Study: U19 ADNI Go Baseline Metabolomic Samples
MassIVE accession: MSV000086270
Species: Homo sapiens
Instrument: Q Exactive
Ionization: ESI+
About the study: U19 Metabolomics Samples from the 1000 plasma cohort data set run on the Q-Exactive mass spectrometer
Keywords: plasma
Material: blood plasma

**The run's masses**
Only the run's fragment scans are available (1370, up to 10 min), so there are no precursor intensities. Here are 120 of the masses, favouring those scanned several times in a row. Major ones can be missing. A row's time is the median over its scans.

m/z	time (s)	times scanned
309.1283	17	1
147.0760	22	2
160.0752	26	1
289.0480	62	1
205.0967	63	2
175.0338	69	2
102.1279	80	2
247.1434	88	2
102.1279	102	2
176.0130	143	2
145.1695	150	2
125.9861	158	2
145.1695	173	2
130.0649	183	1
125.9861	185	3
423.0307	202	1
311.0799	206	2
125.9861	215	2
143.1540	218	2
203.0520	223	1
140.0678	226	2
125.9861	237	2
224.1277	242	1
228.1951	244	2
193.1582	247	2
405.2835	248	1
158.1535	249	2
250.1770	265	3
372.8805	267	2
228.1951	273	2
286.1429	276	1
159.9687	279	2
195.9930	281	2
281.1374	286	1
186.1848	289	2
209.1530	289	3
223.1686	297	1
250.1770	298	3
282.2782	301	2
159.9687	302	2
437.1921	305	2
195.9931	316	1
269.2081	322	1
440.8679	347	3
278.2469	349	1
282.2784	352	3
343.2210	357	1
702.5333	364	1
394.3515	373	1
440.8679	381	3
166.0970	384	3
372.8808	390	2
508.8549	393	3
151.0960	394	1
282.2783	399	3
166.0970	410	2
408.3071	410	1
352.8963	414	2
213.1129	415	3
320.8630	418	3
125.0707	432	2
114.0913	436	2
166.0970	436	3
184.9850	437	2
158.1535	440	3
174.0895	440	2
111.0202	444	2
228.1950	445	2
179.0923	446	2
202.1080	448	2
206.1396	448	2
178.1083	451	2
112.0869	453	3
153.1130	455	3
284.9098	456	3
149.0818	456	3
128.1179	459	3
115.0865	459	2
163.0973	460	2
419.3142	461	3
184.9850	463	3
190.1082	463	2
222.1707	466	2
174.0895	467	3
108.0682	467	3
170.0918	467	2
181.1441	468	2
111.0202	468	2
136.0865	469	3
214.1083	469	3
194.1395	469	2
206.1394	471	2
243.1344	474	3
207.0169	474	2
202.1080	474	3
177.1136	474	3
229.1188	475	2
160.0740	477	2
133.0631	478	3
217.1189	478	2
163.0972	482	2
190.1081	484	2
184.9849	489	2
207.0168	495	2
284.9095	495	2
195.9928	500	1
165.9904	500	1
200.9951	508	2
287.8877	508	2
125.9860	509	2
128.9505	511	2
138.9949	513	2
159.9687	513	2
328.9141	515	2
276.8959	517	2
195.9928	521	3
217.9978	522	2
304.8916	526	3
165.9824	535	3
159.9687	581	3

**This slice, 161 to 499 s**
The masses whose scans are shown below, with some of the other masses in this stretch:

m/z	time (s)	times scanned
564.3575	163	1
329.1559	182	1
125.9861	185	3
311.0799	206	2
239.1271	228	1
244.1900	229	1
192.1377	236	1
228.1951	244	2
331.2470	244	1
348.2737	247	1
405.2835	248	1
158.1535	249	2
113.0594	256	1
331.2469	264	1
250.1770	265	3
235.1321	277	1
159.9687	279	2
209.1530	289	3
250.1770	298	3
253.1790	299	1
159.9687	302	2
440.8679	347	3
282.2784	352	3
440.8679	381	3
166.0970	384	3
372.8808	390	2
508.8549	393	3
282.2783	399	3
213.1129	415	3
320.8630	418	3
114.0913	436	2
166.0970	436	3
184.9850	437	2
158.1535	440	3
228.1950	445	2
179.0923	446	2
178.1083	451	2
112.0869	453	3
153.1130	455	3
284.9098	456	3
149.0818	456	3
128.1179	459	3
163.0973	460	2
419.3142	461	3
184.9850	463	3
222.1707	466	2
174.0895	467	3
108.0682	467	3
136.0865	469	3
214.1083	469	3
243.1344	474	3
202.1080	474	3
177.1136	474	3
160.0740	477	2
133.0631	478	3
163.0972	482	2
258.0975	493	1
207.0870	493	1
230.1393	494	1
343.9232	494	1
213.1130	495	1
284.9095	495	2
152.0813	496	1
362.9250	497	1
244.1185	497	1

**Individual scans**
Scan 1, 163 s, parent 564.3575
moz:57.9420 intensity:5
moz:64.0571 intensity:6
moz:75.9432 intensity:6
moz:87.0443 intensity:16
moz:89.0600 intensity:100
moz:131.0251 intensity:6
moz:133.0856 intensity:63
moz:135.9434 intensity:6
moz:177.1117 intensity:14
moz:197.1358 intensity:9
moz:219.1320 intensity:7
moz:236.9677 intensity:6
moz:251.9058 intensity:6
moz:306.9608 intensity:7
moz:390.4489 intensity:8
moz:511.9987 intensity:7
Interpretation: By mass alone: 133.0856 C6H13O3+, 89.0600 C4H9O2+, 87.0443 C4H7O2+. No formula scored well. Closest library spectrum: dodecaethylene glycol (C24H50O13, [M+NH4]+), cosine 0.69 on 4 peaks; too weak to name it.

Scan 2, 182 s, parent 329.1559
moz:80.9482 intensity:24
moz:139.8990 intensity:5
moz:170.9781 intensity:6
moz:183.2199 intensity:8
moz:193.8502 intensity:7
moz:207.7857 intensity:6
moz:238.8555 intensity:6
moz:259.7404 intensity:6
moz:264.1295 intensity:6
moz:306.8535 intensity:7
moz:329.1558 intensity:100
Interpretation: The ion is C14H26NaO7+. Another ion of the same compound would help confirm this.

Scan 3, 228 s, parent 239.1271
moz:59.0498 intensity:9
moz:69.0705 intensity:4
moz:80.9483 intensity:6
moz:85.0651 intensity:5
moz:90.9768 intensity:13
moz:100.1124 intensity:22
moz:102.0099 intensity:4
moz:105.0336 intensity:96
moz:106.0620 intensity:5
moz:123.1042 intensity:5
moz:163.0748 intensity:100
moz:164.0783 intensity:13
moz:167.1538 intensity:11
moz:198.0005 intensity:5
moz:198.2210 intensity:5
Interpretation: Likely formula C13H18O4 ([M+H]+, ion C13H19O4+). Confidence 0.96. Likely class: Benzene and substituted derivatives.
Fragment ions: m/z 59.0498 C3H7O+; m/z 69.0705 C5H9+; m/z 85.0651 C5H9O+; m/z 105.0336 C7H5O+; m/z 163.0748 C10H11O2+ loss of C3H8O2
Chance of each structure for C13H18O4 [M+H]+: 1-(1-hydroxypropan-2-yloxy)propan-2-yl benzoate, CC(CO)OCC(C)OC(=O)c1ccccc1 0.05; 3-(3-hydroxypropoxy)propyl benzoate, O=C(OCCCOCCCO)c1ccccc1 0.04; 1-(2-hydroxypropoxy)propan-2-yl benzoate, CC(O)COCC(C)OC(=O)c1ccccc1 0.03; not listed 0.88

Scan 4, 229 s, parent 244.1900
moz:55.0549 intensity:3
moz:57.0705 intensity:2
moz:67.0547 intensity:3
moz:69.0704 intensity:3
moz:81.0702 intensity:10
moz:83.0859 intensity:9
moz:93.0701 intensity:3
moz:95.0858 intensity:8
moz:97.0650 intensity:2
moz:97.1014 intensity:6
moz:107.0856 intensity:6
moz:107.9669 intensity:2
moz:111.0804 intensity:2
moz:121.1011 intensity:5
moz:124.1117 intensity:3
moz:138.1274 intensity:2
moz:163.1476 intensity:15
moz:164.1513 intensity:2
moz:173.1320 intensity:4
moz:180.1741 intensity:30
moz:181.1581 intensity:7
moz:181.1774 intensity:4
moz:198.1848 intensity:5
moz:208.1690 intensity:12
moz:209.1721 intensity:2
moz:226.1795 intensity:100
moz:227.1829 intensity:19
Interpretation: Likely formula C13H25NO3 ([M+H]+, ion C13H26NO3+). Confidence 0.98.
Fragment ions: m/z 81.0702 C6H9+; m/z 83.0859 C6H11+; m/z 95.0858 C7H11+; m/z 97.1014 C7H13+; m/z 107.0856 C8H11+; m/z 121.1011 C9H13+; m/z 163.1476 C12H19+; m/z 173.1320 C13H17+; m/z 180.1741 C12H22N+ loss of CH2O2 + H2O; m/z 181.1581 C12H21O+ loss of CH5NO2; m/z 198.1848 C12H24NO+ loss of CH2O2; m/z 208.1690 C13H22NO+ loss of 2 H2O; m/z 226.1795 C13H24NO2+ loss of H2O
Chance of each structure for C13H25NO3 [M+H]+: 13-amino-13-oxotridecanoic acid, NC(=O)CCCCCCCCCCCC(=O)O (in silico) 0.21; not listed 0.79

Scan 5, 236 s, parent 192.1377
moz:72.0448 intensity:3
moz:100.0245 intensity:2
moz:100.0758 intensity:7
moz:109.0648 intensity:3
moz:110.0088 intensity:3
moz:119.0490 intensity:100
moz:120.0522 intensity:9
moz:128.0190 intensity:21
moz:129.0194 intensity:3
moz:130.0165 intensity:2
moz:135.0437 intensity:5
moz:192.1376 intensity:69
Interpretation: The ion is C12H18NO+. Confidence 1.00. Likely class: Benzene and substituted derivatives.
Fragment ions: m/z 100.0758 C5H10NO+ loss of C7H8; m/z 119.0490 C8H7O+ loss of C4H11N; m/z 192.1376 C12H18NO+ precursor

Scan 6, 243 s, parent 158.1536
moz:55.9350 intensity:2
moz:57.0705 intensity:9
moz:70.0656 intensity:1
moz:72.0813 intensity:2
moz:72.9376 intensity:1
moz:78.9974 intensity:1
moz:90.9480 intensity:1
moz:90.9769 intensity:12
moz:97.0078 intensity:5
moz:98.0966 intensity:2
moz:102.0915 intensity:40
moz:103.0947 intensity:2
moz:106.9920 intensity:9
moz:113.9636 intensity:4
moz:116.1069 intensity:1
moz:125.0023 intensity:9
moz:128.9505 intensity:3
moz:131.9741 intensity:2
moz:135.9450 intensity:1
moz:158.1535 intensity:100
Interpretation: The ion is C9H20NO+. Confidence 1.00.
Fragment ions: m/z 57.0705 C4H9+; m/z 72.0813 C4H10N+ loss of C5H10O; m/z 102.0915 C5H12NO+ loss of C4H8; m/z 158.1535 C9H20NO+ precursor

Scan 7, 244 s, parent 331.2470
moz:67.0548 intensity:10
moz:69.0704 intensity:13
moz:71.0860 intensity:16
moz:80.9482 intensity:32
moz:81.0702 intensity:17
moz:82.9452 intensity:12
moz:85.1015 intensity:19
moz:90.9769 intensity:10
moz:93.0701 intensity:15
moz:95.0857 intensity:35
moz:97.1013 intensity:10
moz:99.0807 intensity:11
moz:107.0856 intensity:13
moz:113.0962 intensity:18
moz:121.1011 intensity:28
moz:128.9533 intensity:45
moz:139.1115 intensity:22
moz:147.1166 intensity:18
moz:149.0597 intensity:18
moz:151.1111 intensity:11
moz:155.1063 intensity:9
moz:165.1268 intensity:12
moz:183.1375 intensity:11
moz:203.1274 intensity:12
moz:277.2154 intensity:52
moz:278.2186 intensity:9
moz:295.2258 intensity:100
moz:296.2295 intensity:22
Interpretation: Likely formula C18H34O5 ([M+H]+, ion C18H35O5+). Confidence 0.97.
Fragment ions: m/z 67.0548 C5H7+; m/z 69.0704 C5H9+; m/z 71.0860 C5H11+; m/z 81.0702 C6H9+; m/z 85.1015 C6H13+; m/z 93.0701 C7H9+; m/z 95.0857 C7H11+; m/z 97.1013 C7H13+; m/z 99.0807 C6H11O+; m/z 107.0856 C8H11+; m/z 113.0962 C7H13O+; m/z 121.1011 C9H13+; m/z 139.1115 C9H15O+; m/z 147.1166 C11H15+; m/z 149.0597 C9H9O2+; m/z 151.1111 C10H15O+; m/z 155.1063 C9H15O2+; m/z 165.1268 C11H17O+; m/z 183.1375 C11H19O2+; m/z 203.1274 C10H19O4+; m/z 277.2154 C18H29O2+ loss of 3 H2O; m/z 295.2258 C18H31O3+ loss of 2 H2O

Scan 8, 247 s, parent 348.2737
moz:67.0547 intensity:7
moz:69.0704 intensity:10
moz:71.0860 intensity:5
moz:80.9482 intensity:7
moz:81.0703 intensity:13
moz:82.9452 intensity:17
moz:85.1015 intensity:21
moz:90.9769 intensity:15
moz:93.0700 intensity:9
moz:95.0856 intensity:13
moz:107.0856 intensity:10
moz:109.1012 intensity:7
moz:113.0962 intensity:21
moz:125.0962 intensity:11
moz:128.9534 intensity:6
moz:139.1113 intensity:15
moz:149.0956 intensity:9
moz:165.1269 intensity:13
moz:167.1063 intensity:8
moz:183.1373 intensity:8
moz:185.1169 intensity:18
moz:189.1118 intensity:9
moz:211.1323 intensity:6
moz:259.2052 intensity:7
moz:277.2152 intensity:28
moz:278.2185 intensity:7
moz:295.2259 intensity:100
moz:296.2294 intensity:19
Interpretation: Elutes with scan 7, and together they fit one molecule, C18H34O5, as [M+H]+ there and [M+NH4]+ here. Tentatively the lipid FA 18:1;O3 (C18H34O5, [M+NH4]+). Confidence 0.55.
Fragment ions: m/z 67.0547 C5H7+; m/z 69.0704 C5H9+; m/z 71.0860 C5H11+; m/z 81.0703 C6H9+; m/z 85.1015 C6H13+; m/z 93.0700 C7H9+; m/z 95.0856 C7H11+; m/z 107.0856 C8H11+; m/z 109.1012 C8H13+; m/z 113.0962 C7H13O+; m/z 125.0962 C8H13O+; m/z 139.1113 C9H15O+; m/z 149.0956 C10H13O+; m/z 165.1269 C11H17O+; m/z 167.1063 C10H15O2+; m/z 183.1373 C11H19O2+; m/z 185.1169 C10H17O3+; m/z 189.1118 C9H17O4+; m/z 259.2052 C18H27O+; m/z 277.2152 C18H29O2+; m/z 295.2259 C18H31O3+ loss of 2 H2O + NH3

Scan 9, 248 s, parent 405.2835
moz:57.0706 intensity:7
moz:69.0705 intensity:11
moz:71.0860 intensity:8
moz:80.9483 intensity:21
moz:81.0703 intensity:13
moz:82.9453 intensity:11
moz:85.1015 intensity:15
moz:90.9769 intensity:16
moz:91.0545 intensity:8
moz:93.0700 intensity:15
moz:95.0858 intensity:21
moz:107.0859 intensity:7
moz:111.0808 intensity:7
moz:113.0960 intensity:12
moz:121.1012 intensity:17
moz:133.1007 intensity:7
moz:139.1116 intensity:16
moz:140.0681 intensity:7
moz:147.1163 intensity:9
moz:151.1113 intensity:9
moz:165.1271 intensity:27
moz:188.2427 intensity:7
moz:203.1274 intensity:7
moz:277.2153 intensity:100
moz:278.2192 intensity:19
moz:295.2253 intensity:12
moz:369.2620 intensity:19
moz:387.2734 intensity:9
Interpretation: Likely formula C21H40O7 ([M+H]+, ion C21H41O7+). Confidence 0.95.
Fragment ions: m/z 57.0706 C4H9+; m/z 69.0705 C5H9+; m/z 71.0860 C5H11+; m/z 81.0703 C6H9+; m/z 85.1015 C6H13+; m/z 91.0545 C7H7+; m/z 93.0700 C7H9+; m/z 95.0858 C7H11+; m/z 107.0859 C8H11+; m/z 111.0808 C7H11O+; m/z 113.0960 C7H13O+; m/z 121.1012 C9H13+; m/z 133.1007 C10H13+; m/z 139.1116 C9H15O+; m/z 147.1163 C11H15+; m/z 151.1113 C10H15O+; m/z 165.1271 C11H17O+; m/z 203.1274 C10H19O4+; m/z 277.2153 C18H29O2+; m/z 369.2620 C21H37O5+ loss of 2 H2O; m/z 387.2734 C21H39O6+ loss of H2O

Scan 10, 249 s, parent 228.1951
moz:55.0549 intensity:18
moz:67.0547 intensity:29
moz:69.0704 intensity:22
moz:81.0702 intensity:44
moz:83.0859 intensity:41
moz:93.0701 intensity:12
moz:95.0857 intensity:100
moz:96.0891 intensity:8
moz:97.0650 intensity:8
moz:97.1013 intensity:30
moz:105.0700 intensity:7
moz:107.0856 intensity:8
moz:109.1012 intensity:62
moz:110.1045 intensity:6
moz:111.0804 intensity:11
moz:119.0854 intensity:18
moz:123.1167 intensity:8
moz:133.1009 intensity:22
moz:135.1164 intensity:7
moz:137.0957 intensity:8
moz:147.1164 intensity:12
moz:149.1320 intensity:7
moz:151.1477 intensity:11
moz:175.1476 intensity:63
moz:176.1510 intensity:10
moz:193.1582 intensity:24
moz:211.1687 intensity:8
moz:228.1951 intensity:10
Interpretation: The ion is C13H26NO2+. Confidence 1.00.
Fragment ions: m/z 55.0549 C4H7+; m/z 67.0547 C5H7+; m/z 69.0704 C5H9+; m/z 81.0702 C6H9+; m/z 83.0859 C6H11+; m/z 93.0701 C7H9+; m/z 95.0857 C7H11+; m/z 97.0650 C6H9O+; m/z 97.1013 C7H13+; m/z 105.0700 C8H9+; m/z 107.0856 C8H11+; m/z 109.1012 C8H13+; m/z 111.0804 C7H11O+; m/z 119.0854 C9H11+; m/z 123.1167 C9H15+; m/z 133.1009 C10H13+; m/z 135.1164 C10H15+; m/z 147.1164 C11H15+; m/z 149.1320 C11H17+; m/z 151.1477 C11H19+ loss of C2H7NO2; m/z 175.1476 C13H19+ loss of 2 H2O + NH3; m/z 193.1582 C13H21O+ loss of H2O + NH3; m/z 211.1687 C13H23O2+ loss of NH3; m/z 228.1951 C13H26NO2+ precursor

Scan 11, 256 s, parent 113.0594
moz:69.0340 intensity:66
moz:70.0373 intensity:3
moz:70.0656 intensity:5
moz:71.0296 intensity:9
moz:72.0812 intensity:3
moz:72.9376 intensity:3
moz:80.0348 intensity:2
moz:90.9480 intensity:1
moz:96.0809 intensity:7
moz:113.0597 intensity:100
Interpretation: Ion formula probably C6H9O2+. Possibly formed in the source. Confidence 0.85.
Fragment ions: m/z 69.0340 C4H5O+ loss of C2H4O; m/z 113.0597 C6H9O2+ precursor

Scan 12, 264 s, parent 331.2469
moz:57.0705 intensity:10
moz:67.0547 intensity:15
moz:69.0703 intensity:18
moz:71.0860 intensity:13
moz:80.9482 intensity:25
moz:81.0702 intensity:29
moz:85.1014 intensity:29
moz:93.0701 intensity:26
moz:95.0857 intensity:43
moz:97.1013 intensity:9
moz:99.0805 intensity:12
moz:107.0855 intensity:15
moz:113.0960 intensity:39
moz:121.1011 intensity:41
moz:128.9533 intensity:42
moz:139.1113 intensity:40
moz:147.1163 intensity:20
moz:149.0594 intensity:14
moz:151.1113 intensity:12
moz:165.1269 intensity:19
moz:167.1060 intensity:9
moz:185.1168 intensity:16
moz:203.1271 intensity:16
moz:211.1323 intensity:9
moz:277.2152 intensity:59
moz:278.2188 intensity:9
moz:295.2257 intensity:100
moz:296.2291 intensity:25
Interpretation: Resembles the [M+H]+ spectrum of FA 18:1;O2 (m/z 315.2530); the precursor differs by +O. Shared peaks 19, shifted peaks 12. Ion C18H35O5+, neutral C18H34O5. The link is tentative.
Fragment ions: m/z 57.0705 C4H9+; m/z 67.0547 C5H7+; m/z 69.0703 C5H9+; m/z 71.0860 C5H11+; m/z 81.0702 C6H9+; m/z 85.1014 C6H13+; m/z 93.0701 C7H9+; m/z 95.0857 C7H11+; m/z 97.1013 C7H13+; m/z 99.0805 C6H11O+; m/z 107.0855 C8H11+; m/z 113.0960 C7H13O+; m/z 121.1011 C9H13+; m/z 139.1113 C9H15O+; m/z 147.1163 C11H15+; m/z 149.0594 C9H9O2+; m/z 151.1113 C10H15O+; m/z 165.1269 C11H17O+; m/z 167.1060 C10H15O2+; m/z 203.1271 C10H19O4+; m/z 277.2152 C18H29O2+ loss of 3 H2O; m/z 295.2257 C18H31O3+ loss of 2 H2O

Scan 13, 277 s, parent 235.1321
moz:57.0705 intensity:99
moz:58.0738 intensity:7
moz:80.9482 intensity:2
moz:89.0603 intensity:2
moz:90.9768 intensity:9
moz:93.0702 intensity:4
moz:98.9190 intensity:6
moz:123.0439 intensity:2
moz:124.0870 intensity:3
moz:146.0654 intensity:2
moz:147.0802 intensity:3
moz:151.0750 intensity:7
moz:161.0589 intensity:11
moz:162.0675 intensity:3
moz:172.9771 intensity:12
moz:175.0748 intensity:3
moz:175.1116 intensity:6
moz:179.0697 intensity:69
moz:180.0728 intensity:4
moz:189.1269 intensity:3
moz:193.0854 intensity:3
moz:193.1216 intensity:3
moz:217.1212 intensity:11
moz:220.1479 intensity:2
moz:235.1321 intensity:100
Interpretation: Likely formula C14H18O3 ([M+H]+, ion C14H19O3+). Confidence 0.95.
Fragment ions: m/z 57.0705 C4H9+; m/z 151.0750 C9H11O2+ loss of C5H8O; m/z 161.0589 C10H9O2+ loss of C4H10O; m/z 175.1116 C12H15O+ loss of C2H4O2; m/z 179.0697 C10H11O3+ loss of C4H8; m/z 217.1212 C14H17O2+ loss of H2O; m/z 235.1321 C14H19O3+ precursor
Chance of each structure for C14H18O3 [M+H]+: 7-tert-butyl-5,8-dihydroxy-3,4-dihydro-2H-naphthalen-1-one, CC(C)(C)c1cc(O)c2c(c1O)C(=O)CCC2 0.09; 1-(3-acetyl-5-tert-butyl-2-hydroxyphenyl)ethanone, CC(=O)c1cc(C(C)(C)C)cc(C(C)=O)c1O 0.04; CC(C)(C)c1cc(C(=O)O)c(O)c2c1CCC2 0.04; not listed 0.83

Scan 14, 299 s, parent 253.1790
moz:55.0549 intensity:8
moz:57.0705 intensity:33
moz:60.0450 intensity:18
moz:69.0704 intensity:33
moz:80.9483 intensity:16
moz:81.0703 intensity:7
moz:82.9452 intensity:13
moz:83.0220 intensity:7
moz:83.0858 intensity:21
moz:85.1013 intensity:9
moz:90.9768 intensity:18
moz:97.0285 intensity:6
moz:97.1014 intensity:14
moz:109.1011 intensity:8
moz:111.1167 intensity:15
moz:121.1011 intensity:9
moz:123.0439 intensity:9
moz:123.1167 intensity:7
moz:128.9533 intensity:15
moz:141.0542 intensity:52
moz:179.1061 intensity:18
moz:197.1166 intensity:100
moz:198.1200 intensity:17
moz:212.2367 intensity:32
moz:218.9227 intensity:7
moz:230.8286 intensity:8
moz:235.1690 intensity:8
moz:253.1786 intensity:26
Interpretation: Likely formula C15H24O3 ([M+H]+, ion C15H25O3+). Confidence 0.96.
Fragment ions: m/z 55.0549 C4H7+; m/z 57.0705 C4H9+; m/z 69.0704 C5H9+; m/z 81.0703 C6H9+; m/z 83.0858 C6H11+; m/z 85.1013 C6H13+; m/z 97.0285 C5H5O2+; m/z 97.1014 C7H13+; m/z 109.1011 C8H13+; m/z 111.1167 C8H15+; m/z 121.1011 C9H13+; m/z 123.0439 C7H7O2+; m/z 123.1167 C9H15+; m/z 141.0542 C7H9O3+; m/z 179.1061 C11H15O2+ loss of C4H10O; m/z 197.1166 C11H17O3+ loss of C4H8; m/z 235.1690 C15H23O2+ loss of H2O; m/z 253.1786 C15H25O3+ precursor

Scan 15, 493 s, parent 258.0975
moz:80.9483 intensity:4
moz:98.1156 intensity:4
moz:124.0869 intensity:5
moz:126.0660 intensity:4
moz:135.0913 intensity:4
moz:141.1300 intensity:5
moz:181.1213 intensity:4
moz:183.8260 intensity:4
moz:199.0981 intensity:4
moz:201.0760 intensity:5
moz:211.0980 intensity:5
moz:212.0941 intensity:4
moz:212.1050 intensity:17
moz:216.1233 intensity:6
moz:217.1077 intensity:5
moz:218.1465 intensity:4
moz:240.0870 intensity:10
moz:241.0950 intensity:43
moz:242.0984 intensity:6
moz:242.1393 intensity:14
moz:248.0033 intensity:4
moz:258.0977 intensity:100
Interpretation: Likely formula C12H11N5O2 ([M+H]+, ion C12H12N5O2+).

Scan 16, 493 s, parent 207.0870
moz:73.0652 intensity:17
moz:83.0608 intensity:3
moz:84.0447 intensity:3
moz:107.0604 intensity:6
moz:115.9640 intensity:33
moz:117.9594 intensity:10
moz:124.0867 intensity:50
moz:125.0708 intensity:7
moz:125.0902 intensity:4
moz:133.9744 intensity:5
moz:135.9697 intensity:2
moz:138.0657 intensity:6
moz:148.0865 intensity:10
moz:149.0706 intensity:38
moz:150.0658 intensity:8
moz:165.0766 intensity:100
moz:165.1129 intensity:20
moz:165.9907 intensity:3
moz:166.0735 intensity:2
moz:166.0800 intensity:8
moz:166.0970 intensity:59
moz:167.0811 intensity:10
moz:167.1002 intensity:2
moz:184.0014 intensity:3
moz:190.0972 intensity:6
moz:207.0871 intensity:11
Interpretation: Precursor loses C2H2O to 165.0766. By mass alone: 148.0865 C8H10N3+, 138.0657 C6H8N3O+, 125.0708 C6H9N2O+, 124.0867 C6H10N3+, 107.0604 C6H7N2+. No formula scored well. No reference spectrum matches.

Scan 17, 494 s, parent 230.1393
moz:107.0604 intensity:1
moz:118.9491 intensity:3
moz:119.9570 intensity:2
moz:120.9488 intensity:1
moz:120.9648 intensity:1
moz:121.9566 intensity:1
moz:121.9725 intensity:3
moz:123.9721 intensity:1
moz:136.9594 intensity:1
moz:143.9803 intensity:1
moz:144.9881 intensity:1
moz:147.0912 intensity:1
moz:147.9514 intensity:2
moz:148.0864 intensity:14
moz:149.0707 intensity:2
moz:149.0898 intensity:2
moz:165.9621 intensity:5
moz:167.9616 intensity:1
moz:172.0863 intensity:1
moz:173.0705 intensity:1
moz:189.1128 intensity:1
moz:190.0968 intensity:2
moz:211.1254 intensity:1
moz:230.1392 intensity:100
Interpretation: The ion is C12H16N5+. This scan alone may not settle the call.

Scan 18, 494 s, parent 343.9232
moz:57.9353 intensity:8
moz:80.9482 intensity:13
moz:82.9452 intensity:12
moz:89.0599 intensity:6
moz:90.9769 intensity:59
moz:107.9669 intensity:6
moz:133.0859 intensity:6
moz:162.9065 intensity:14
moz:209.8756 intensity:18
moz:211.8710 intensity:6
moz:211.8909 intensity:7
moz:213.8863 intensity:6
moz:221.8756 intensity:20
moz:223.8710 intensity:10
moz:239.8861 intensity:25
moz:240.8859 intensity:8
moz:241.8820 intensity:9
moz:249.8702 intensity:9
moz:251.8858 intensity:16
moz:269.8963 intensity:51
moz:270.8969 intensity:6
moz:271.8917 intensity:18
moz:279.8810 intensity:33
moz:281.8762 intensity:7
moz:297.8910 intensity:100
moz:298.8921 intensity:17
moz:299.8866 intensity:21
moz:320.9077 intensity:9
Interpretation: Likely inorganic or metal-containing ion. Confidence 0.80.

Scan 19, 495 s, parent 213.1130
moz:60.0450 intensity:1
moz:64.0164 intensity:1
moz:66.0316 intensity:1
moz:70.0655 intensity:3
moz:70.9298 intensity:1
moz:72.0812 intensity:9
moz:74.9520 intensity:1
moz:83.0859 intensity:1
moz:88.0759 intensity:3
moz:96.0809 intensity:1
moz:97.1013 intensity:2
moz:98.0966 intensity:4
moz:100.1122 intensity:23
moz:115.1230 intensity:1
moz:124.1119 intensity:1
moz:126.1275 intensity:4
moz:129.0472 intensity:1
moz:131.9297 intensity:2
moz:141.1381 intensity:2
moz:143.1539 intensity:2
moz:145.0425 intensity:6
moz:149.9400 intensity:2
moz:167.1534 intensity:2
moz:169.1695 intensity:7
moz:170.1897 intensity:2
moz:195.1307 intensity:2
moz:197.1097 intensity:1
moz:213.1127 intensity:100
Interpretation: Ion formula probably C12H13N4+. Another ion of the same compound would help confirm this.

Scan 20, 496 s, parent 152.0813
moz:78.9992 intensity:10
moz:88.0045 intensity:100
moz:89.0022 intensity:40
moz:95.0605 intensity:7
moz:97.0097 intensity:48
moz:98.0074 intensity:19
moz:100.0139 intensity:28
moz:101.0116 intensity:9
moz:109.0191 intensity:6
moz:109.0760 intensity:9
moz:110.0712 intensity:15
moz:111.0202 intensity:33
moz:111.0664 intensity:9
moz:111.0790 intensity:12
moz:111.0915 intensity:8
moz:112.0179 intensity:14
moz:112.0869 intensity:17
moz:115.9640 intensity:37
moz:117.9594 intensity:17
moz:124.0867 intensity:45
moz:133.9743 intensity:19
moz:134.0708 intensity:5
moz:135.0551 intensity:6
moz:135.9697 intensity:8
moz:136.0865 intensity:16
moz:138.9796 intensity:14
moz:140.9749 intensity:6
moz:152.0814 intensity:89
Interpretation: The ion is C7H10N3O+.

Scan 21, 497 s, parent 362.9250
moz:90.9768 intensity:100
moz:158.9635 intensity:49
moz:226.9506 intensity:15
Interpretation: Likely salt cluster ion. Confidence 0.94.

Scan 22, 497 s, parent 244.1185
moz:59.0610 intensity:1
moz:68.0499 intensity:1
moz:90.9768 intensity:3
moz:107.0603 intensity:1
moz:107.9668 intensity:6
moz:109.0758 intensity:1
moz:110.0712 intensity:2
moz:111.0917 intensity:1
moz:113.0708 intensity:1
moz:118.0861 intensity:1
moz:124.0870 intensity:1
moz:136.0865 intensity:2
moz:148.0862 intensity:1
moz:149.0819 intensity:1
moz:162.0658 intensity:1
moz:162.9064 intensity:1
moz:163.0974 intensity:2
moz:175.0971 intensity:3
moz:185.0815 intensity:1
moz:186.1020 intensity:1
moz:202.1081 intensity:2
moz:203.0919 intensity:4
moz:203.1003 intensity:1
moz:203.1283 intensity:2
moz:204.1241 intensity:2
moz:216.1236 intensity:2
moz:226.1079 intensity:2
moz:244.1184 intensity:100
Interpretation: Precursor loses H2O to 226.1079, CO to 216.1236, C2H2O to 202.1081. By mass alone: 163.0974 C8H11N4+, 149.0819 C7H9N4+, 136.0865 C7H10N3+, 124.0870 C6H10N3+, 118.0861 C5H12NO2+, 113.0708 C5H9N2O+, 111.0917 C6H11N2+, 110.0712 C5H8N3+, 109.0758 C6H9N2+, 107.0603 C6H7N2+. No formula scored well. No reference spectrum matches.

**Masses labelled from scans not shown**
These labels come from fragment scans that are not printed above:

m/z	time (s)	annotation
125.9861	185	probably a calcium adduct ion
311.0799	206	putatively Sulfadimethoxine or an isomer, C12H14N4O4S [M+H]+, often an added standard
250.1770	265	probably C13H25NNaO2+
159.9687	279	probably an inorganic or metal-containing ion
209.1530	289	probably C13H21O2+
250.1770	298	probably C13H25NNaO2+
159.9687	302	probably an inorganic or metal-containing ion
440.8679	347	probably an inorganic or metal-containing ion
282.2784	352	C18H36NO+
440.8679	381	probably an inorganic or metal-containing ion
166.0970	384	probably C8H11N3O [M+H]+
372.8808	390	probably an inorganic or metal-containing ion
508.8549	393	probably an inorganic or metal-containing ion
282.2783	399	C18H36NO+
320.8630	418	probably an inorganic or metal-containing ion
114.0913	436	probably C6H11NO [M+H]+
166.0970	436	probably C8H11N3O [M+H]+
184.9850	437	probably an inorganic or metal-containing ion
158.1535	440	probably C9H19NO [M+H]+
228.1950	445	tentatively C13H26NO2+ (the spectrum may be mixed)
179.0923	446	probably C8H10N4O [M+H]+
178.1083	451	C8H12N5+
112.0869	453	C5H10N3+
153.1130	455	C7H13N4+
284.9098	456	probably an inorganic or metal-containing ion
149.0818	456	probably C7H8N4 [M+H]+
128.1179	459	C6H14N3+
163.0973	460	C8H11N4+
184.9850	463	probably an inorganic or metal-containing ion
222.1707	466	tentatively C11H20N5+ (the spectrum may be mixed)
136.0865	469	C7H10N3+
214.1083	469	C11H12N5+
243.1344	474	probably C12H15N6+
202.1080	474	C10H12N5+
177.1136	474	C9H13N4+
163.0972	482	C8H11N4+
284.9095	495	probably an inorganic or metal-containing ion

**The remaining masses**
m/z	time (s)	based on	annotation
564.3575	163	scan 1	unassigned
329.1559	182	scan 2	probably C14H26NaO7+
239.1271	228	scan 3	probably C13H18O4 [M+H]+
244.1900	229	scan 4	probably C13H25NO3 [M+H]+
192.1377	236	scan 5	C12H18NO+
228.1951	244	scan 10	C13H26NO2+
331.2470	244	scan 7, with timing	probably [M+H]+ of the molecule that gives 348.2737 (tentatively FA 18:1;O3)
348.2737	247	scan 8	tentatively FA 18:1;O3, C18H34O5 [M+NH4]+
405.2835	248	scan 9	probably C21H40O7 [M+H]+
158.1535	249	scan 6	C9H20NO+
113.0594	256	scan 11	tentatively C6H9O2+
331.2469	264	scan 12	probably C18H34O5 [M+H]+
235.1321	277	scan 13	probably C14H18O3 [M+H]+
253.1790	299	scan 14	probably C15H24O3 [M+H]+
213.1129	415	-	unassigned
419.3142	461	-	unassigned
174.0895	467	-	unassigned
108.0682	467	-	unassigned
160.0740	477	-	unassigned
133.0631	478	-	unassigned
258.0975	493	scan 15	probably C12H11N5O2 [M+H]+
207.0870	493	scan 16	unassigned
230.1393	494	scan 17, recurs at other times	probably C12H16N5+ (perhaps background, or a peak's tail)
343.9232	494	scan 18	probably an inorganic or metal-containing ion
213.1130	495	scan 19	tentatively C12H13N4+
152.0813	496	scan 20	probably C7H10N3O+
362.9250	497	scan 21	probably a salt cluster ion
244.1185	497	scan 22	unassigned

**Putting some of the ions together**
- At 247 s, 2 masses probably come from one molecule, tentatively FA 18:1;O3 (C18H34O5): 348.2737 [M+NH4]+ and 331.2470 [M+H]+.